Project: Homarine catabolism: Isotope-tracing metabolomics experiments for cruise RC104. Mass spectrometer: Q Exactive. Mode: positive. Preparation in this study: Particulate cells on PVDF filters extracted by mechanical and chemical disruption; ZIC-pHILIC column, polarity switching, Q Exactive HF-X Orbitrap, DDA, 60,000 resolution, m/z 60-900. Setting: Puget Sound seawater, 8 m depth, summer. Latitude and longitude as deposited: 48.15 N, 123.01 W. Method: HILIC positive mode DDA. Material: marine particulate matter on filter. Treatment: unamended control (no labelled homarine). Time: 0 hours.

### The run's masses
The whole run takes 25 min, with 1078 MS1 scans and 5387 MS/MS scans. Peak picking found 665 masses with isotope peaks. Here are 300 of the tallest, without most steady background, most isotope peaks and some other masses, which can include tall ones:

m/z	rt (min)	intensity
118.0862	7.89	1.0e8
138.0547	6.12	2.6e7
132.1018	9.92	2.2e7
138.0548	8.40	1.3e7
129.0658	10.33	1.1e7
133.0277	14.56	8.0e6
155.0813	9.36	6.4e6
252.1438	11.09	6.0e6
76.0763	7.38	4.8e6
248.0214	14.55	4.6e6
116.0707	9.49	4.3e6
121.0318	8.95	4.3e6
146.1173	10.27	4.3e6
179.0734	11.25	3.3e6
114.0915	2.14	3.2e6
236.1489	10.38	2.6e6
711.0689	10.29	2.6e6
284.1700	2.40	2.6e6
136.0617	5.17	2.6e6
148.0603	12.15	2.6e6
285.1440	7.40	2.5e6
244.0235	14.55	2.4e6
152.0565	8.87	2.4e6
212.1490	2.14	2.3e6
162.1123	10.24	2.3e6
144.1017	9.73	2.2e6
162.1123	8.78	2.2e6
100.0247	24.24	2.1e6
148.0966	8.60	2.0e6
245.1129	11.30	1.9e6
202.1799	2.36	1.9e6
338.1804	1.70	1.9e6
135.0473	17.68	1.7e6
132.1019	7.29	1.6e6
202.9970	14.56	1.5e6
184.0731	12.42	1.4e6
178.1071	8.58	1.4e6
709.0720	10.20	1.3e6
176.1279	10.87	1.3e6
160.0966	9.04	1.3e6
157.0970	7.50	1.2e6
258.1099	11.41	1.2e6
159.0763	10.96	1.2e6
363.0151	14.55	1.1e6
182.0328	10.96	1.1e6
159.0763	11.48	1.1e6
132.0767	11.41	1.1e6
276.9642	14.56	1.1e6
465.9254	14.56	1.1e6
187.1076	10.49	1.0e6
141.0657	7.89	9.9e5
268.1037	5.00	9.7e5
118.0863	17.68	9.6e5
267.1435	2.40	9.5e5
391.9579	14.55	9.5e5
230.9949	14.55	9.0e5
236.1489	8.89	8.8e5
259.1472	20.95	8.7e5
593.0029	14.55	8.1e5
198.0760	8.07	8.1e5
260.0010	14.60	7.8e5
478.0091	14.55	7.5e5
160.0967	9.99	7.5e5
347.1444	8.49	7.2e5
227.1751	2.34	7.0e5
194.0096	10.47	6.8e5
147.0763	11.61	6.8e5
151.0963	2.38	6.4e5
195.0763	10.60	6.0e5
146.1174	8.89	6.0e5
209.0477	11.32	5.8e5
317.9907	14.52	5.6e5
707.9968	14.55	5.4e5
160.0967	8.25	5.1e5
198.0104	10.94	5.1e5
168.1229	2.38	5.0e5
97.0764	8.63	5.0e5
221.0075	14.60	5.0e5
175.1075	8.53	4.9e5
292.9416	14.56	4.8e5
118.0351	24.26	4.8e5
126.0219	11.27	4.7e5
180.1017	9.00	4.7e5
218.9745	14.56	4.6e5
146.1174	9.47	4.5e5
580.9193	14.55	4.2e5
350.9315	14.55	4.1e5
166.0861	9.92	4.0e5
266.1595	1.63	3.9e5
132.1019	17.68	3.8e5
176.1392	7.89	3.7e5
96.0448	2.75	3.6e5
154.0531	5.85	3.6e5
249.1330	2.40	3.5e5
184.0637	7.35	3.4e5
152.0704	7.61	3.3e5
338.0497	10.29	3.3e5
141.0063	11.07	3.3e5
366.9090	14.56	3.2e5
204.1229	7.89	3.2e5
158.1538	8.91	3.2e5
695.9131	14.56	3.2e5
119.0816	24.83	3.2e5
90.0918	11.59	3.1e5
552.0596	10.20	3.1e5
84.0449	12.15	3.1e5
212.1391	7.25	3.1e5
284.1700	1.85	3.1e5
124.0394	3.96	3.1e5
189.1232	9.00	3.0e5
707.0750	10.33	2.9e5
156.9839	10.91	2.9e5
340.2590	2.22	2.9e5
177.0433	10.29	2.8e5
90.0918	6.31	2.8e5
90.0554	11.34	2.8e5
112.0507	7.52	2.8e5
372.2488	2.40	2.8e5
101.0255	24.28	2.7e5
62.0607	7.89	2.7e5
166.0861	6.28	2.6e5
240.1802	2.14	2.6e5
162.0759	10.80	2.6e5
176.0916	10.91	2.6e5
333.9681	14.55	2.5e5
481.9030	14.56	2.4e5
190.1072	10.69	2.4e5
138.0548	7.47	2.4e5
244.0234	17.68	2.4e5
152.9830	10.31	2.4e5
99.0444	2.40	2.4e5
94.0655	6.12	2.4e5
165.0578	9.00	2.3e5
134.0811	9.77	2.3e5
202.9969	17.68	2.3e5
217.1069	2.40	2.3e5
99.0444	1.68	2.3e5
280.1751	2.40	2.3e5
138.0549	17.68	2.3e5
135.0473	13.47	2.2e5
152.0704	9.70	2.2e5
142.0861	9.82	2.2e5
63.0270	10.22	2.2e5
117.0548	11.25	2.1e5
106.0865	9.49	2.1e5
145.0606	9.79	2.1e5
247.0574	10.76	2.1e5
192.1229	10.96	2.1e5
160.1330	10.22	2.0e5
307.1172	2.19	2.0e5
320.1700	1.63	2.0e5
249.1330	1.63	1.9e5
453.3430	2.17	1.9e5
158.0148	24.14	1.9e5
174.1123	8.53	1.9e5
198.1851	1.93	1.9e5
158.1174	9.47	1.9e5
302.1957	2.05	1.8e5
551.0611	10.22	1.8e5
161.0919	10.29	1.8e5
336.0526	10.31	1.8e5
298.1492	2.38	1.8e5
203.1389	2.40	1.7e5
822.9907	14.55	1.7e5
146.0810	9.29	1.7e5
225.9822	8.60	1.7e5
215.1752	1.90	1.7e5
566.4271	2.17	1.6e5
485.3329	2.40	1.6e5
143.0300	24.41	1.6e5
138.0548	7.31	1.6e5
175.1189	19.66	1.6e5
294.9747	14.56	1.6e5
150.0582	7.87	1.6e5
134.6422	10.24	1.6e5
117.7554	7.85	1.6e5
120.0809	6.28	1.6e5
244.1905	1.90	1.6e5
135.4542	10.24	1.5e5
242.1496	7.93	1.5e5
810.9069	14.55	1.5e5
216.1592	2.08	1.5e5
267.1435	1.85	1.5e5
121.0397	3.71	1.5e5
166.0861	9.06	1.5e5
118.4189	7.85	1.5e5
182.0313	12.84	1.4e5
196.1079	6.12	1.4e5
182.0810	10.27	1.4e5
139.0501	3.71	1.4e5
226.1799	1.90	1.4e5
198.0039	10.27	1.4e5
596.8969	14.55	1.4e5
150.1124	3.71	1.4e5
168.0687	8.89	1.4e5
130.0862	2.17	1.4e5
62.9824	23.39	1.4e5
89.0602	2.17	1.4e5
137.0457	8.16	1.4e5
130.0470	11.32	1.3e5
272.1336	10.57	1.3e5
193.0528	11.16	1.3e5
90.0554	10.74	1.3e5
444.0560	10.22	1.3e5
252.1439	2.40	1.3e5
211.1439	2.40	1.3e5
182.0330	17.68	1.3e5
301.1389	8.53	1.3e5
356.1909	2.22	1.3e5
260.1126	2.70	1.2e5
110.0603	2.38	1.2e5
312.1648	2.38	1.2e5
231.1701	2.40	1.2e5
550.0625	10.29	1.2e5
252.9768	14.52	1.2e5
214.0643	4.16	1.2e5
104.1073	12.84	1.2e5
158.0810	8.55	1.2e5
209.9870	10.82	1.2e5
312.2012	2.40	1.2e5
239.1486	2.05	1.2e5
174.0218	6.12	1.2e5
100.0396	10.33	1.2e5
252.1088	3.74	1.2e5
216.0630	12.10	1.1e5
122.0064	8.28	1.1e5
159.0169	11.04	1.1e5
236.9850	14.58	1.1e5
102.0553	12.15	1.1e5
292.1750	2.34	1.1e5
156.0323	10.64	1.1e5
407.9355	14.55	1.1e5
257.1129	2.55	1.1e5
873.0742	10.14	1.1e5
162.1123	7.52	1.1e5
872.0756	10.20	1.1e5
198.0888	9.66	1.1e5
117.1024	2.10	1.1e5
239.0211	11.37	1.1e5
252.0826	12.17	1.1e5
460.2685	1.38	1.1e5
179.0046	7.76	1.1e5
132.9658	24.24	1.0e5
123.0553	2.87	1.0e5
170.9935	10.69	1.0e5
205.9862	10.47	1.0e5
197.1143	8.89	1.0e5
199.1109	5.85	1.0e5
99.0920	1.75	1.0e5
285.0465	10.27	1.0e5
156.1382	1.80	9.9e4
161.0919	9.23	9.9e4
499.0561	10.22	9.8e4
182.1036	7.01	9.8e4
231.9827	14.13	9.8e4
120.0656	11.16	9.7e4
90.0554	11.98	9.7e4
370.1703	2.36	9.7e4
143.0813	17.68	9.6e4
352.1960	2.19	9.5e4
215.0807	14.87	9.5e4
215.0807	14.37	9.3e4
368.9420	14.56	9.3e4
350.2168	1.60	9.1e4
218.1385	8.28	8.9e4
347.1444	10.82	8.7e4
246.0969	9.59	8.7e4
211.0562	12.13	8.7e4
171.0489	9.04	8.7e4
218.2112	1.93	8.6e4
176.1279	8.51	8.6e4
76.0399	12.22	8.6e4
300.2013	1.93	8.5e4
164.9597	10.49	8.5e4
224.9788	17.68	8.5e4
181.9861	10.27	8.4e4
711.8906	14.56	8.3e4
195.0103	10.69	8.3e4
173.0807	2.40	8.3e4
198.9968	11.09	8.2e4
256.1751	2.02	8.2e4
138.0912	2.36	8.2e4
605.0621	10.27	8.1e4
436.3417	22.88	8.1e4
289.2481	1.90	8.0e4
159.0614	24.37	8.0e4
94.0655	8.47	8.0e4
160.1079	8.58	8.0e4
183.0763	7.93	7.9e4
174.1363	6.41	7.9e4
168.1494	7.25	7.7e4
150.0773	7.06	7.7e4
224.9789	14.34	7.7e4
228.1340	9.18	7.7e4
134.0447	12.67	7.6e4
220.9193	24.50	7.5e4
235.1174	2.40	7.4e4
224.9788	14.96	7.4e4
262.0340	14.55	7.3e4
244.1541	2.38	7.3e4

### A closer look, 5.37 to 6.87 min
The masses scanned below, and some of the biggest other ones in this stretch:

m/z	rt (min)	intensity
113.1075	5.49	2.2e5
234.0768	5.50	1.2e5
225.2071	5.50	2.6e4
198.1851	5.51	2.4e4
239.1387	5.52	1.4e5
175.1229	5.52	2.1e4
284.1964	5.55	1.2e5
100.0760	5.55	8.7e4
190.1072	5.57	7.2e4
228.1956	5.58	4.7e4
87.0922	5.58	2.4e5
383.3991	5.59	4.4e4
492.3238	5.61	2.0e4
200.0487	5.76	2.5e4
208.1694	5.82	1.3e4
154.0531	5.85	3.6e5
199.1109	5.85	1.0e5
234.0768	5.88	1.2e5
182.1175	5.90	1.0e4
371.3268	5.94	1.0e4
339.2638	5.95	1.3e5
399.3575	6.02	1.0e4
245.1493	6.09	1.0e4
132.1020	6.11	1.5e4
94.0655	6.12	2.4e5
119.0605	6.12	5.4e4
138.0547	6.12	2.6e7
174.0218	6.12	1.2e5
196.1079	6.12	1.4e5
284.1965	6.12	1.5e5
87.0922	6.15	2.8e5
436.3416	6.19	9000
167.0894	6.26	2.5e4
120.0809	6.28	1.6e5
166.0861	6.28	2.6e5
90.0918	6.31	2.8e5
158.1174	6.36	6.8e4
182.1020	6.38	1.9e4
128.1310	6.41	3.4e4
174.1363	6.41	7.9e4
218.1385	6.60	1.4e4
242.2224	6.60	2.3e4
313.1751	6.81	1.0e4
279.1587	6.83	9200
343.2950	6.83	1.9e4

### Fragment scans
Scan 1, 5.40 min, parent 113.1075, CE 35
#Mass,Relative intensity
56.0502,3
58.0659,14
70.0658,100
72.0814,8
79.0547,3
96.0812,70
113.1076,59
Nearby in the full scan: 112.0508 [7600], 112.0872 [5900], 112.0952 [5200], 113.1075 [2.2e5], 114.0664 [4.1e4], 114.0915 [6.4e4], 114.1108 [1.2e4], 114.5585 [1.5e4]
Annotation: Ion C6H13N2+, likely [M+H]+ of C6H12N2; structure open. (p = 0.96).
Peak assignments: m/z 58.0659 C3H8N+ (loss of C3H5N) | m/z 70.0658 C4H8N+ (loss of C2H5N) | m/z 72.0814 C4H10N+ (loss of C2H3N) | m/z 96.0812 C6H10N+ (loss of NH3) | m/z 113.1076 precursor

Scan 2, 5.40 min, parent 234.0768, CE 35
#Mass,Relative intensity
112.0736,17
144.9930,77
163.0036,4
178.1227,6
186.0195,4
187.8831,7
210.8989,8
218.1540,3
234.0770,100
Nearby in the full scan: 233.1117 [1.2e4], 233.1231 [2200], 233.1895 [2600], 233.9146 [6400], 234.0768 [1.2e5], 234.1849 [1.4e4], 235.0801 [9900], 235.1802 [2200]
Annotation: Tentatively C[N+](C)(CCO)CCCS(=O)(=O)[O-] (C7H17NO4S, [M+Na]+). (p = 0.54). Likely class: Organic sulfonic acids and derivatives.
Structure candidates for C7H17NO4S [M+Na]+, most likely first: C[N+](C)(CCO)CCCS(=O)(=O)[O-], p=0.54 | something else, p=0.46
Peak assignments: m/z 112.0736 C4H11NNaO+ (loss of C3H6O3S) | m/z 144.9930 C3H6NaO3S+ (loss of C4H11NO) | m/z 163.0036 C3H8NaO4S+ (loss of C4H9N) | m/z 234.0770 precursor

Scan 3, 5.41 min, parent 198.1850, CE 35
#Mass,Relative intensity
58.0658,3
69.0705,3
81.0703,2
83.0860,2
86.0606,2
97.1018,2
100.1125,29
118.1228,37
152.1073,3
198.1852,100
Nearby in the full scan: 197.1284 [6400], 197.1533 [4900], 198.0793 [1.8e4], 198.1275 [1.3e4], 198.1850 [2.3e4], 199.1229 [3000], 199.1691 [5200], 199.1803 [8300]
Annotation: Composition C12H24NO+; not identified further. (p = 0.99).
Peak assignments: m/z 58.0658 C3H8N+ (loss of C9H16O) | m/z 69.0705 C5H9+ (loss of C7H15NO) | m/z 81.0703 C6H9+ (loss of C6H15NO) | m/z 83.0860 C6H11+ (loss of C6H13NO) | m/z 86.0606 C4H8NO+ (loss of C8H16) | m/z 97.1018 C7H13+ (loss of C5H11NO) | m/z 100.1125 C6H14N+ (loss of C6H10O) | m/z 118.1228 C6H16NO+ (loss of C6H8) | m/z 198.1852 precursor

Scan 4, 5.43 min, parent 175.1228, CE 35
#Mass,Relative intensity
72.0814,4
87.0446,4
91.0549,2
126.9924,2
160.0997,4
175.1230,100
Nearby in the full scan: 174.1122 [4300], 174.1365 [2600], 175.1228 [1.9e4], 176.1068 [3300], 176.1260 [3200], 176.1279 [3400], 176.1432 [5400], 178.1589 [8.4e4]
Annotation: Tentative composition C11H15N2+. (p = 0.83).
Structure candidates, most likely first: 6,6-dimethyl-3-methylidene-1,2-dihydrocyclohepta[c]pyrazole, C=C1NNC2=C1C=CC(C)(C)C=C2 as [M+H]+, p=0.37 | 1,2,3,6-tetramethylpyrrolo[1,2-a]pyrazin-2-ium, Cc1ccc2c(C)[n+](C)c(C)cn12 as [M]+, p=0.10 | C=C1NC2=C(C=CC(C)(C)C=C2)N1 as [M+H]+, p=0.08 | something else, p=0.45
Peak assignments: m/z 72.0814 C4H10N+ (loss of C7H5N) | m/z 91.0549 C7H7+ (loss of C4H8N2) | m/z 160.0997 C10H12N2+• | m/z 175.1230 precursor

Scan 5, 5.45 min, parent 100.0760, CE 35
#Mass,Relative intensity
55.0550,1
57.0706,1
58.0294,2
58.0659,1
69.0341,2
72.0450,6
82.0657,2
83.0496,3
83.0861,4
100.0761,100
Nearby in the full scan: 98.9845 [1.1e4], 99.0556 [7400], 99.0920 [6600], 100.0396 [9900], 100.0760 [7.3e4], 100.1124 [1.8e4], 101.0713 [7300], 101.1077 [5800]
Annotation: Ion C5H10NO+, likely [M+H]+ of C5H9NO; structure open. (p = 0.88).
Structure candidates for C5H9NO [M+H]+, most likely first: Butyl isocyanate, CCCCN=C=O, p=0.17 | 4-ethylazetidin-2-one, CCC1CC(=O)N1, p=0.07 | something else, p=0.76
Peak assignments: m/z 55.0550 C4H7+ (loss of CH3NO) | m/z 57.0706 C4H9+ (loss of HNCO) | m/z 58.0294 C2H4NO+ (loss of C3H6) | m/z 58.0659 C3H8N+ (loss of C2H2O) | m/z 69.0341 C4H5O+ (loss of CH5N) | m/z 72.0450 C3H6NO+ (loss of C2H4) | m/z 82.0657 C5H8N+ (loss of H2O) | m/z 83.0496 C5H7O+ (loss of NH3) | m/z 100.0761 precursor

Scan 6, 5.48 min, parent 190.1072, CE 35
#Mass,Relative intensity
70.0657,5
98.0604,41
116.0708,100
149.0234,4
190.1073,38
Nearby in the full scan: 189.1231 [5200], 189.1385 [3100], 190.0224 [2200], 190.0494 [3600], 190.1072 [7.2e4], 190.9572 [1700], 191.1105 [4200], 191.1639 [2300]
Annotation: Composition C8H16NO4+; not identified further. (p = 1.00). Likely class: Carboxylic acids and derivatives.
Peak assignments: m/z 70.0657 C4H8N+ (loss of C4H8O4) | m/z 98.0604 C5H8NO+ (loss of C3H8O3) | m/z 116.0708 C5H10NO2+ (loss of C3H6O2) | m/z 190.1073 precursor

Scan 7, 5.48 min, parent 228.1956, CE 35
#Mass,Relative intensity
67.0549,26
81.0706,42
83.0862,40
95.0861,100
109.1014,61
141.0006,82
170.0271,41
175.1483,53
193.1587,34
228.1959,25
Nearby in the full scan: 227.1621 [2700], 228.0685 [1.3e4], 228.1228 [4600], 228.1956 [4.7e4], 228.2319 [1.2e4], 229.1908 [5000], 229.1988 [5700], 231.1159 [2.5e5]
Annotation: Composition C13H26NO2+; not identified further. (p = 1.00).
Peak assignments: m/z 67.0549 C5H7+ (loss of C8H19NO2) | m/z 81.0706 C6H9+ (loss of C7H17NO2) | m/z 83.0862 C6H11+ (loss of C7H15NO2) | m/z 95.0861 C7H11+ (loss of C6H15NO2) | m/z 109.1014 C8H13+ (loss of C5H13NO2) | m/z 175.1483 C13H19+ (loss of 2 H2O + NH3) | m/z 193.1587 C13H21O+ (loss of H2O + NH3) | m/z 228.1959 precursor

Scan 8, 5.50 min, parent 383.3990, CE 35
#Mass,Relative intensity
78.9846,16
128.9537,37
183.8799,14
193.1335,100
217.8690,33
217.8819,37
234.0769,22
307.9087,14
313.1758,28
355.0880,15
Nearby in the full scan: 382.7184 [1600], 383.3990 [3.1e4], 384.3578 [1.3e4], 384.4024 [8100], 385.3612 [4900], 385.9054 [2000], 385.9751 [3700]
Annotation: Not annotated.

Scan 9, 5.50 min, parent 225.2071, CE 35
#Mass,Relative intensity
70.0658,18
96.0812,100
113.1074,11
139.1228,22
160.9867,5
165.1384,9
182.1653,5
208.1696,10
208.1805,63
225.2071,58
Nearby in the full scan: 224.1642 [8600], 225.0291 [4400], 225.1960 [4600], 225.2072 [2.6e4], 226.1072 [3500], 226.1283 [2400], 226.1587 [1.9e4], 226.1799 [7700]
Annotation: Ion C12H25N4+, likely [M+H]+ of C12H24N4; structure open. (p = 0.92).
Structure candidates for C12H24N4 [M+H]+, most likely first: CC1CC2NC(C)NC3NC(C)CC(N1)C23, p=0.14 | 5,12-dimethyl-1,4,8,11-tetrazacyclotetradeca-4,11-diene, CC1=NCCNCCC(C)=NCCNCC1, p=0.10 | CC1CC2NC(C)CC3NC(C)CC(N1)N32, p=0.04 | something else, p=0.72
Peak assignments: m/z 70.0658 C4H8N+ (loss of C8H17N3) | m/z 96.0812 C6H10N+ (loss of C6H15N3) | m/z 113.1074 C6H13N2+ (loss of C6H12N2) | m/z 139.1228 C8H15N2+ (loss of C4H10N2) | m/z 165.1384 C10H17N2+ (loss of C2H8N2) | m/z 182.1653 C10H20N3+ (loss of C2H5N) | m/z 208.1805 C12H22N3+ (loss of NH3) | m/z 225.2071 precursor

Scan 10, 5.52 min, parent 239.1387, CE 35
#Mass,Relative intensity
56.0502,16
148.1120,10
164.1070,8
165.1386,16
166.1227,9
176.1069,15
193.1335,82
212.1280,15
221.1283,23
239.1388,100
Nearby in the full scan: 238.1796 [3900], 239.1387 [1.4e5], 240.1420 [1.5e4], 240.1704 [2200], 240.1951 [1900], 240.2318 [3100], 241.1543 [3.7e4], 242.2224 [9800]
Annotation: Composition C12H19N2O3+; not identified further. (p = 0.98). Likely class: Carboxylic acids and derivatives.
Structure candidates for C12H18N2O3 [M+H]+, most likely first: O=C(O)C1C2CNCC(C2)C2CCCC(=O)N21, p=0.04 | 2-amino-6-(2-formyl-5-methylpyrrol-1-yl)hexanoic acid, Cc1ccc(C=O)n1CCCCC(N)C(=O)O (in silico), p=0.04 | O=C(O)C1CC2(CN1)CC1(CCCC1)NC2=O, p=0.03 | something else, p=0.89
Peak assignments: m/z 56.0502 C3H6N+ (loss of C9H13NO3) | m/z 148.1120 C10H14N+ (loss of C2H5NO3) | m/z 164.1070 C10H14NO+ (loss of C2H5NO2) | m/z 165.1386 C10H17N2+ (loss of C2H2O3) | m/z 166.1227 C10H16NO+ (loss of C2H3NO2) | m/z 176.1069 C11H14NO+ (loss of CH5NO2) | m/z 193.1335 C11H17N2O+ (loss of CH2O2) | m/z 212.1280 C11H18NO3+ (loss of HCN) | m/z 221.1283 C12H17N2O2+ (loss of H2O) | m/z 239.1388 precursor

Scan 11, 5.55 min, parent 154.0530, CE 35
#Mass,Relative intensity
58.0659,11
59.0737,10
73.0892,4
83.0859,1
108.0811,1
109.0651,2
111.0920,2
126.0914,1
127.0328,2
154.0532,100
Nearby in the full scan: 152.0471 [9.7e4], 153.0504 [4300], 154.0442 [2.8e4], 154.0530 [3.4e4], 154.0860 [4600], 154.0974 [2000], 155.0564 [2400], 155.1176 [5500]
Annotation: No annotation. The spectrum may be mixed.

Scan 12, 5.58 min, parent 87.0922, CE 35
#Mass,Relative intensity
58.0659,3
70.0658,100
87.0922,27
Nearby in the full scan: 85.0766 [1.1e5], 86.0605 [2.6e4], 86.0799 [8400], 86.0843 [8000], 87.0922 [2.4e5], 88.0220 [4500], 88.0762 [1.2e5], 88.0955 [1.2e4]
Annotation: Ion C4H11N2+, likely [M+H]+ of C4H10N2; structure open. (p = 0.85).
Structure candidates for C4H10N2 [M+H]+, most likely first: 2-methylprop-1-ene-1,1-diamine, CC(C)=C(N)N, p=0.11 | 1-imino-2-methylpropan-2-amine, CC(C)(N)C=N, p=0.04 | but-3-ene-1,1-diamine, C=CCC(N)N, p=0.04 | 2-(methylideneamino)propan-2-amine, C=NC(C)(C)N, p=0.04 | pyrrolidin-3-amine, NC1CCNC1, p=0.03 | something else, p=0.74
Peak assignments: m/z 70.0658 C4H8N+ (loss of NH3) | m/z 87.0922 precursor

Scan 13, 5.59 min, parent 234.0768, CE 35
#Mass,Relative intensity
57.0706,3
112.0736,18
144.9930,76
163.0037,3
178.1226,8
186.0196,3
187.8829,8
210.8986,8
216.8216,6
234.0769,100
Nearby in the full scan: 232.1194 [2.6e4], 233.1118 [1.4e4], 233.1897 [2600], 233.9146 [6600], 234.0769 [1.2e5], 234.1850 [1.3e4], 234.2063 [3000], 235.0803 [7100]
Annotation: Tentatively C[N+](C)(CCO)CCCS(=O)(=O)[O-] (C7H17NO4S, [M+Na]+). (p = 0.54). Likely class: Organic sulfonic acids and derivatives.
Structure candidates for C7H17NO4S [M+Na]+, most likely first: C[N+](C)(CCO)CCCS(=O)(=O)[O-], p=0.54 | something else, p=0.46
Peak assignments: m/z 112.0736 C4H11NNaO+ (loss of C3H6O3S) | m/z 144.9930 C3H6NaO3S+ (loss of C4H11NO) | m/z 234.0769 precursor

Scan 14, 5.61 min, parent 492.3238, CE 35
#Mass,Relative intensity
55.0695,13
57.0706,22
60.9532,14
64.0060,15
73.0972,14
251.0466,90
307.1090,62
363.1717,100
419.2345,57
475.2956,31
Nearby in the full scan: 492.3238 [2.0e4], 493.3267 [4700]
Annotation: Ion C28H47NO4P+, likely [M+NH4]+ of C28H43O4P; structure open.

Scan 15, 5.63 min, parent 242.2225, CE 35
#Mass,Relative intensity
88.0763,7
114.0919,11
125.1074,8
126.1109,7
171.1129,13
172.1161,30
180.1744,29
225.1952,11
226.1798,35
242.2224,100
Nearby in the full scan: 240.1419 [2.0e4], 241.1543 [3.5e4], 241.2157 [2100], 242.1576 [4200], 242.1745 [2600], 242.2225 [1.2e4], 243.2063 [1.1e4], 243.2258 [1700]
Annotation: Low-mass fragments fit 125.1074 C7H13N2+, 114.0919 C6H12NO+, 88.0763 C4H10NO+.

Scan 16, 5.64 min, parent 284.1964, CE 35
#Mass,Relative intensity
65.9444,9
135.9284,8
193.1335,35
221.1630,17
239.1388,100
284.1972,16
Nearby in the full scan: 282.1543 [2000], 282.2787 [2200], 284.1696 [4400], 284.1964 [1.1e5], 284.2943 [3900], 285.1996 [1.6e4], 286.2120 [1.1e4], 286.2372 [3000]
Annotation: Tentative composition C14H26N3O3+. A better scan would help confirm this. (p = 0.83).
Peak assignments: m/z 193.1335 C11H17N2O+ (loss of C3H9NO2) | m/z 239.1388 C12H19N2O3+ (loss of C2H7N) | m/z 284.1972 precursor

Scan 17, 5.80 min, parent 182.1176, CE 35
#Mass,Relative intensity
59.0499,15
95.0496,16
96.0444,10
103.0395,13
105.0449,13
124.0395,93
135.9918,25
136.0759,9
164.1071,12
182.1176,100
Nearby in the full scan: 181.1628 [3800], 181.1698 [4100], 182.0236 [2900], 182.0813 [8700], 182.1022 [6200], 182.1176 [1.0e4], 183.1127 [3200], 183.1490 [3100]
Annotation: Ion C10H16NO2+, likely [M+H]+ of C10H15NO2; structure open. (p = 0.79) The spectrum may be mixed.
Structure candidates for C10H15NO2 [M+H]+, most likely first: Etilefrine, CCNCC(O)c1cccc(O)c1, p=0.19 | Oxilofrine, CNC(C)C(O)c1ccc(O)cc1, p=0.03 | something else, p=0.78
Peak assignments: m/z 59.0499 C3H7O+ (loss of C7H9NO) | m/z 95.0496 C6H7O+ (loss of C4H9NO) | m/z 96.0444 C5H6NO+ (loss of C5H10O) | m/z 124.0395 C6H6NO2+ (loss of C4H10) | m/z 136.0759 C8H10NO+ (loss of C2H6O) | m/z 164.1071 C10H14NO+ (loss of H2O) | m/z 182.1176 precursor

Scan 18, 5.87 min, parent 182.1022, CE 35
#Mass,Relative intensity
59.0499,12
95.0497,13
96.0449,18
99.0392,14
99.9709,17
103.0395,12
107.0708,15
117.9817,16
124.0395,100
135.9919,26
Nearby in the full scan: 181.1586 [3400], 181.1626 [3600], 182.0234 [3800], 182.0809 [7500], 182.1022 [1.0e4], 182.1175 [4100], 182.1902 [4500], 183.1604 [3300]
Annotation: Low-mass fragments fit 107.0708 C4H11O3+. The spectrum may be mixed.

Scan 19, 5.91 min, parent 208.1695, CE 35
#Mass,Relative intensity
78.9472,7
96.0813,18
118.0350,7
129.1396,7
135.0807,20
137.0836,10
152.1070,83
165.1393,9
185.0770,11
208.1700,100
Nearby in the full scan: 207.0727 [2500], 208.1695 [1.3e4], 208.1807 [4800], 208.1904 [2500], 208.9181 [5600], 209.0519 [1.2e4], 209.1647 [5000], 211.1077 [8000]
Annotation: Tentative composition C13H22NO+. The call may need more than this one scan. (p = 0.83).
Structure candidates for C13H21NO [M+H]+, most likely first: 4-[2-(tert-butylamino)ethyl]-2-methylphenol, Cc1cc(CCNC(C)(C)C)ccc1O, p=0.15 | 4-[3-(tert-butylamino)propyl]phenol, CC(C)(C)NCCCc1ccc(O)cc1, p=0.04 | something else, p=0.81
Peak assignments: m/z 96.0813 C6H10N+ (loss of C7H12O) | m/z 135.0807 C9H11O+ (loss of C4H11N) | m/z 137.0836 C8H11NO+• | m/z 152.1070 C9H14NO+ (loss of C4H8) | m/z 208.1700 precursor

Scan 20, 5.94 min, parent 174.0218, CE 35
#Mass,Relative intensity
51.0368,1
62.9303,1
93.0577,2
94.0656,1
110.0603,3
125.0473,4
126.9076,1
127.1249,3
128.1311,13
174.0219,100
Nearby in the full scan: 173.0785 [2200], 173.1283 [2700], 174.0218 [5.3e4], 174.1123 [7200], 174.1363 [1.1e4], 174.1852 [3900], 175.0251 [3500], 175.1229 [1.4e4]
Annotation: Ion C6H8NO3S+, likely [M+H]+ of C6H7NO3S; structure open.

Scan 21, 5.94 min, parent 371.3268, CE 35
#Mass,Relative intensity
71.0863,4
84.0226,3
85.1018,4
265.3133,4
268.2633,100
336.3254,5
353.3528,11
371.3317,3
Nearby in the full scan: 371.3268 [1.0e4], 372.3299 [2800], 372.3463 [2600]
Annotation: Composition C21H43N2O3+; not identified further. (p = 1.00).
Peak assignments: m/z 268.2633 C17H34NO+ (loss of C4H9NO2) | m/z 371.3317 precursor

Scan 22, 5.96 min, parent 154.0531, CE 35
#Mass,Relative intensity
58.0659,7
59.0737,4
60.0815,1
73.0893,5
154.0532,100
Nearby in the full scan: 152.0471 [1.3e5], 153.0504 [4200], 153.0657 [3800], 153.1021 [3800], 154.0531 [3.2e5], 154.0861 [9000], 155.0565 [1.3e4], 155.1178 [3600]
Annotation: Tentative composition C4H12NO3S+. (p = 0.78). Likely class: Organic sulfonic acids and derivatives.
Structure candidates for C4H11NO3S [M+H]+, most likely first: trimethyl(sulfomethyl)azanium, C[N+](C)(C)CS(=O)(=O)[O-], p=0.34 | something else, p=0.66
Peak assignments: m/z 58.0659 C3H8N+ (loss of CH4O3S) | m/z 60.0815 C3H10N+ (loss of CH2O3S) | m/z 154.0532 precursor

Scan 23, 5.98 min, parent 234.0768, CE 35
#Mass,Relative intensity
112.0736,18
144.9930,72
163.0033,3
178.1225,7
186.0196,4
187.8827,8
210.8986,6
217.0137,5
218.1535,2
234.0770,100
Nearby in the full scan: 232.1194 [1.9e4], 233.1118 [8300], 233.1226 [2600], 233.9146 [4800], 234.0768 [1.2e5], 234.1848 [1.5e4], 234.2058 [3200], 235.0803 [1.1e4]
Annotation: Tentatively C[N+](C)(CCO)CCCS(=O)(=O)[O-] (C7H17NO4S, [M+Na]+). (p = 0.54). Likely class: Organic sulfonic acids and derivatives.
Structure candidates for C7H17NO4S [M+Na]+, most likely first: C[N+](C)(CCO)CCCS(=O)(=O)[O-], p=0.54 | something else, p=0.46
Peak assignments: m/z 112.0736 C4H11NNaO+ (loss of C3H6O3S) | m/z 144.9930 C3H6NaO3S+ (loss of C4H11NO) | m/z 163.0033 C3H8NaO4S+ (loss of C4H9N) | m/z 234.0770 precursor

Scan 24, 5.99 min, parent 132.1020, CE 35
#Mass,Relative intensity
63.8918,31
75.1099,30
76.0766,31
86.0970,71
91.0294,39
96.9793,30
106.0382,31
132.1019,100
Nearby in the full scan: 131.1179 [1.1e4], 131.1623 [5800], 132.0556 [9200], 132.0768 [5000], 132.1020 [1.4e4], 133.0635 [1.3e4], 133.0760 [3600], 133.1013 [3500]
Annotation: Ion C6H14NO2+, likely [M+H]+ of C6H13NO2; structure open. The spectrum may be mixed.

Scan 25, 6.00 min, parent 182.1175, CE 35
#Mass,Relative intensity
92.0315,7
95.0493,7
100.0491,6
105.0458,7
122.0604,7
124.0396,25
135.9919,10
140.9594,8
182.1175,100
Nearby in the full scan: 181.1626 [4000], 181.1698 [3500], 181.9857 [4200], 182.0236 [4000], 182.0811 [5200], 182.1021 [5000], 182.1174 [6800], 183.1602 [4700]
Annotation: Tentative composition C10H16NO2+. (p = 0.85) The spectrum may be mixed.
Structure candidates, most likely first: 6-ethyl-2,3-dihydro-1,4-benzodioxine, CCc1ccc2c(c1)OCCO2 as [M+NH4]+, p=0.12 | Hexapropymate, C#CCC1(OC(N)=O)CCCCC1 as [M+H]+, p=0.03 | something else, p=0.85
Peak assignments: m/z 95.0493 C6H7O+ (loss of C4H9NO) | m/z 122.0604 C7H8NO+ (loss of C3H8O) | m/z 124.0396 C6H6NO2+ (loss of C4H10) | m/z 182.1175 precursor

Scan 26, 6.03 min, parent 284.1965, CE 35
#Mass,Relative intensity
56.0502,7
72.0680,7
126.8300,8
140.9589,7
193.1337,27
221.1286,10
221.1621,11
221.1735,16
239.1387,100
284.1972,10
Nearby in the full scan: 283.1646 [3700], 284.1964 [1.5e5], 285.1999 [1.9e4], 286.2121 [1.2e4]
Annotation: Tentative composition C14H26N3O3+. A better scan would help confirm this.

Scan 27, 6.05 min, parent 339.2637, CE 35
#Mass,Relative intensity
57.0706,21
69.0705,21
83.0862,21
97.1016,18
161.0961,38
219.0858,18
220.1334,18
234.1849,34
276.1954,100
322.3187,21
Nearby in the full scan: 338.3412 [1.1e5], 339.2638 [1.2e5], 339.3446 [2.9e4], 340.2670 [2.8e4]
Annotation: Low-mass fragments fit 97.1016 C7H13+, 83.0862 C6H11+, 69.0705 C5H9+.

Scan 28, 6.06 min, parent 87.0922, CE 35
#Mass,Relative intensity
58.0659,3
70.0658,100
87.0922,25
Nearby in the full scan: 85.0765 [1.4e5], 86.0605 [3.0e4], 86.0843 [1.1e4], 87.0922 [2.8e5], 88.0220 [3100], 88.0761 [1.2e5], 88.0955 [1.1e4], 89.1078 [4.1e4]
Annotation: Ion C4H11N2+, likely [M+H]+ of C4H10N2; structure open. (p = 0.85).
Structure candidates for C4H10N2 [M+H]+, most likely first: 2-methylprop-1-ene-1,1-diamine, CC(C)=C(N)N, p=0.11 | 1-imino-2-methylpropan-2-amine, CC(C)(N)C=N, p=0.04 | but-3-ene-1,1-diamine, C=CCC(N)N, p=0.04 | 2-(methylideneamino)propan-2-amine, C=NC(C)(C)N, p=0.04 | pyrrolidin-3-amine, NC1CCNC1, p=0.03 | something else, p=0.74
Peak assignments: m/z 70.0658 C4H8N+ (loss of NH3) | m/z 87.0922 precursor

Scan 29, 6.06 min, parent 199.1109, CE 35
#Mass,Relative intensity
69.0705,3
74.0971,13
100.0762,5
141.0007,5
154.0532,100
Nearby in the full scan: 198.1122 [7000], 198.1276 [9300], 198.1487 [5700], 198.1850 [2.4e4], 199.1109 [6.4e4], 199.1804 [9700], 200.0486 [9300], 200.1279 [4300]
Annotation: Mass differences fit C2H7N to 154.0532. Low-mass fragments fit 74.0971 C4H12N+.

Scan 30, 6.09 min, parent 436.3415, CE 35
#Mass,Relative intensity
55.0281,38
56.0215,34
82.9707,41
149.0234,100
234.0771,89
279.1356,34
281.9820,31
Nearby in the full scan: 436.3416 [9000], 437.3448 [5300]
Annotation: Tentative composition C26H46NO4+.

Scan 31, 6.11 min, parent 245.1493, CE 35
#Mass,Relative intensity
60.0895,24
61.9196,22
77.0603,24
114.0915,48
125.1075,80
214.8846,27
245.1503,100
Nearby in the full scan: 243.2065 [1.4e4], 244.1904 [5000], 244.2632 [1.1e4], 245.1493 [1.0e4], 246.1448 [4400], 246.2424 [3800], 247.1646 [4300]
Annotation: Tentative composition C11H21N2O4+. (p = 0.77).
Structure candidates for C11H20N2O4 [M+H]+, most likely first: 2-(6-acetamidohexanoylamino)propanoic acid, CC(=O)NCCCCCC(=O)NC(C)C(=O)O, p=0.20 | something else, p=0.80
Peak assignments: m/z 77.0603 C3H9O2+ (loss of C8H12N2O2) | m/z 114.0915 C6H12NO+ (loss of C5H9NO3) | m/z 125.1075 C7H13N2+ (loss of C4H8O4) | m/z 245.1503 precursor

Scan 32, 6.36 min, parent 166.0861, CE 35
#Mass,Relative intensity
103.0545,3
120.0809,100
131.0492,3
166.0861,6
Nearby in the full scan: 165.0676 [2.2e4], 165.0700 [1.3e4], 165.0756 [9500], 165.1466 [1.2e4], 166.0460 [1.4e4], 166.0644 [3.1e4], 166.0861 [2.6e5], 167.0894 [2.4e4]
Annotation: [M+H]+, C9H11NO2, C(N)(Cc1ccccc1)C(=O)O, Phenylalanine [level 2] Regioisomers cannot be ruled out by MS2. Compound class: Organic acids and derivatives > Carboxylic acids and derivatives.
Peak assignments: m/z 103.0545 C8H7+ (loss of CH5NO2) | m/z 120.0809 C8H10N+ (loss of CH2O2) | m/z 131.0492 C9H7O+ (loss of H2O + NH3) | m/z 166.0861 precursor

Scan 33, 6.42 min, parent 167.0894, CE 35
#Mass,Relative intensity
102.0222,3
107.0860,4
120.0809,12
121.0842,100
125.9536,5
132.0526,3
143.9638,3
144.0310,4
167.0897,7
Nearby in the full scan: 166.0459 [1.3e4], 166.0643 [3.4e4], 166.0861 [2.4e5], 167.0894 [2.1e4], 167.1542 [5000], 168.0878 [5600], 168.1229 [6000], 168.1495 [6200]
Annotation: Composition C9H12NO2+; not identified further. What was isolated is the M+1 isotope of that ion.

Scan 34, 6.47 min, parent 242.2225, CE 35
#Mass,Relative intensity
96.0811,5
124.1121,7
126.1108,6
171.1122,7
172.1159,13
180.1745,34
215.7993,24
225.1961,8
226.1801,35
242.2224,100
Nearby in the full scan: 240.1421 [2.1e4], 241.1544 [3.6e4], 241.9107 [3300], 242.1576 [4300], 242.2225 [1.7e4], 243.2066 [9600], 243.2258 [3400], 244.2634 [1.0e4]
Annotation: Mass differences fit NH3 to 225.1961. Low-mass fragments fit 124.1121 C8H14N+, 96.0811 C6H10N+.

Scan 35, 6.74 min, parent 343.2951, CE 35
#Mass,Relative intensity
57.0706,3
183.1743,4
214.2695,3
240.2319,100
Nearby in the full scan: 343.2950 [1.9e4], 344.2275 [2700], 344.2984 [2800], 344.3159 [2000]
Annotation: Composition C19H39N2O3+; not identified further.

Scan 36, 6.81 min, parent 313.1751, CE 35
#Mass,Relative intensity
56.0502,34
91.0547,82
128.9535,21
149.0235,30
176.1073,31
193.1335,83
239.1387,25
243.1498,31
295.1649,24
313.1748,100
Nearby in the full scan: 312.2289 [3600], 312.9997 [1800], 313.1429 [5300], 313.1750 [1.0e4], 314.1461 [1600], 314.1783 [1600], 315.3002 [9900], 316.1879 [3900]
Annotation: Mass differences fit H2O to 295.1649. Low-mass fragments fit 91.0547 C7H7+. Commonly read as 91.0547 (benzyl or tropylium), though other structures fit.

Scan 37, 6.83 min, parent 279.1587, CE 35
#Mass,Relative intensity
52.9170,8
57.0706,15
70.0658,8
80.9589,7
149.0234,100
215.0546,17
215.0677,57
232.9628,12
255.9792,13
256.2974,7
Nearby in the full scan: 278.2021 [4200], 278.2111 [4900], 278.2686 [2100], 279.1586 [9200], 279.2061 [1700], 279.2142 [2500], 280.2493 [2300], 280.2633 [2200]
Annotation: Ion C16H23O4+, likely [M+H]+ of C16H22O4; structure open. (p = 0.78). Likely class: Benzene and substituted derivatives.
Peak assignments: m/z 57.0706 C4H9+ | m/z 149.0234 C8H5O3+ (loss of C8H18O)

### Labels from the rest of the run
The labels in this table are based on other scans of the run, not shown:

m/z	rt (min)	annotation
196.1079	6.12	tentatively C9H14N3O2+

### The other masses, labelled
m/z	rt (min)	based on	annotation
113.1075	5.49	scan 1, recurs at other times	probably C6H12N2 [M+H]+ (perhaps background, or a peak's tail)
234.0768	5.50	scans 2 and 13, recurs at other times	tentatively C[N+](C)(CCO)CCCS(=O)(=O)[O-], C7H17NO4S [M+Na]+, usually a lab contaminant (perhaps background, or a peak's tail)
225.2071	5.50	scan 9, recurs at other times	probably C12H24N4 [M+H]+ (perhaps background, or a peak's tail)
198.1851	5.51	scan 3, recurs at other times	C12H24NO+ (perhaps background, or a peak's tail)
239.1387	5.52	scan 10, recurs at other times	C12H19N2O3+ (perhaps background, or a peak's tail)
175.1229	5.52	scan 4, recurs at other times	tentatively C11H15N2+ (perhaps background, or a peak's tail)
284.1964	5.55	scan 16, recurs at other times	tentatively C14H26N3O3+ (perhaps background, or a peak's tail)
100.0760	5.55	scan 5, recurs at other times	probably C5H9NO [M+H]+ (perhaps background, or a peak's tail)
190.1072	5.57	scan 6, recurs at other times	C8H16NO4+ (perhaps background, or a peak's tail)
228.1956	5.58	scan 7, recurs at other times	C13H26NO2+ (perhaps background, or a peak's tail)
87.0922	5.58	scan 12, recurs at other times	probably C4H10N2 [M+H]+ (perhaps background, or a peak's tail)
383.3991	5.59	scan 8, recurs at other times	unassigned (perhaps background, or a peak's tail)
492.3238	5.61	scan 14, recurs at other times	probably C28H43O4P [M+NH4]+ (perhaps background, or a peak's tail)
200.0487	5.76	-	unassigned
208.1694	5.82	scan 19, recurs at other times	tentatively C13H22NO+ (perhaps background, or a peak's tail)
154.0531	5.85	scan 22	tentatively C4H12NO3S+
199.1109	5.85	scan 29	unassigned
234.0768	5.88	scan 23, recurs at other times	tentatively C[N+](C)(CCO)CCCS(=O)(=O)[O-], C7H17NO4S [M+Na]+, usually a lab contaminant (perhaps background, or a peak's tail)
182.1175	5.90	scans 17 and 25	probably C10H15NO2 [M+H]+ (the spectrum may be mixed)
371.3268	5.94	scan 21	C21H43N2O3+
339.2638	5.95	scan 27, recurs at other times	unassigned (perhaps background, or a peak's tail)
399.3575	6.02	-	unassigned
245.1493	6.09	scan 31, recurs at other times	tentatively C11H21N2O4+ (perhaps background, or a peak's tail)
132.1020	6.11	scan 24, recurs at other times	probably C6H13NO2 [M+H]+ (the spectrum may be mixed) (perhaps background, or a peak's tail)
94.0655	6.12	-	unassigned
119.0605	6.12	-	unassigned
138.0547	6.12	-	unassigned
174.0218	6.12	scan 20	probably C6H7NO3S [M+H]+
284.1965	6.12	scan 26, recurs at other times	tentatively C14H26N3O3+ (perhaps background, or a peak's tail)
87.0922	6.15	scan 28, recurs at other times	probably C4H10N2 [M+H]+ (perhaps background, or a peak's tail)
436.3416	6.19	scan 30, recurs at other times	tentatively C26H46NO4+ (perhaps background, or a peak's tail)
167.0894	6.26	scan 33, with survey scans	probably an isotope peak of 166.0861
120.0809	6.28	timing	probably an in-source fragment of the molecule that gives 166.0861 (putatively Phenylalanine)
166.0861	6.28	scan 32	putatively Phenylalanine, C9H11NO2 [M+H]+
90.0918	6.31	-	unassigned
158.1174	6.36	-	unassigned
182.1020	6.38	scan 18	unassigned
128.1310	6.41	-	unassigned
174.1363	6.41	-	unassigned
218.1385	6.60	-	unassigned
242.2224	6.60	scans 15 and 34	unassigned
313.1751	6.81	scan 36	unassigned
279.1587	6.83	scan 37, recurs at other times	probably C16H22O4 [M+H]+ (perhaps background, or a peak's tail)
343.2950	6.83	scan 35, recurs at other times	probably C19H39N2O3+ (perhaps background, or a peak's tail)

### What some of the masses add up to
- At 6.28 min, 2 masses probably come from one molecule, putatively Phenylalanine (C9H11NO2): 166.0861 [M+H]+ and 120.0809 fragment.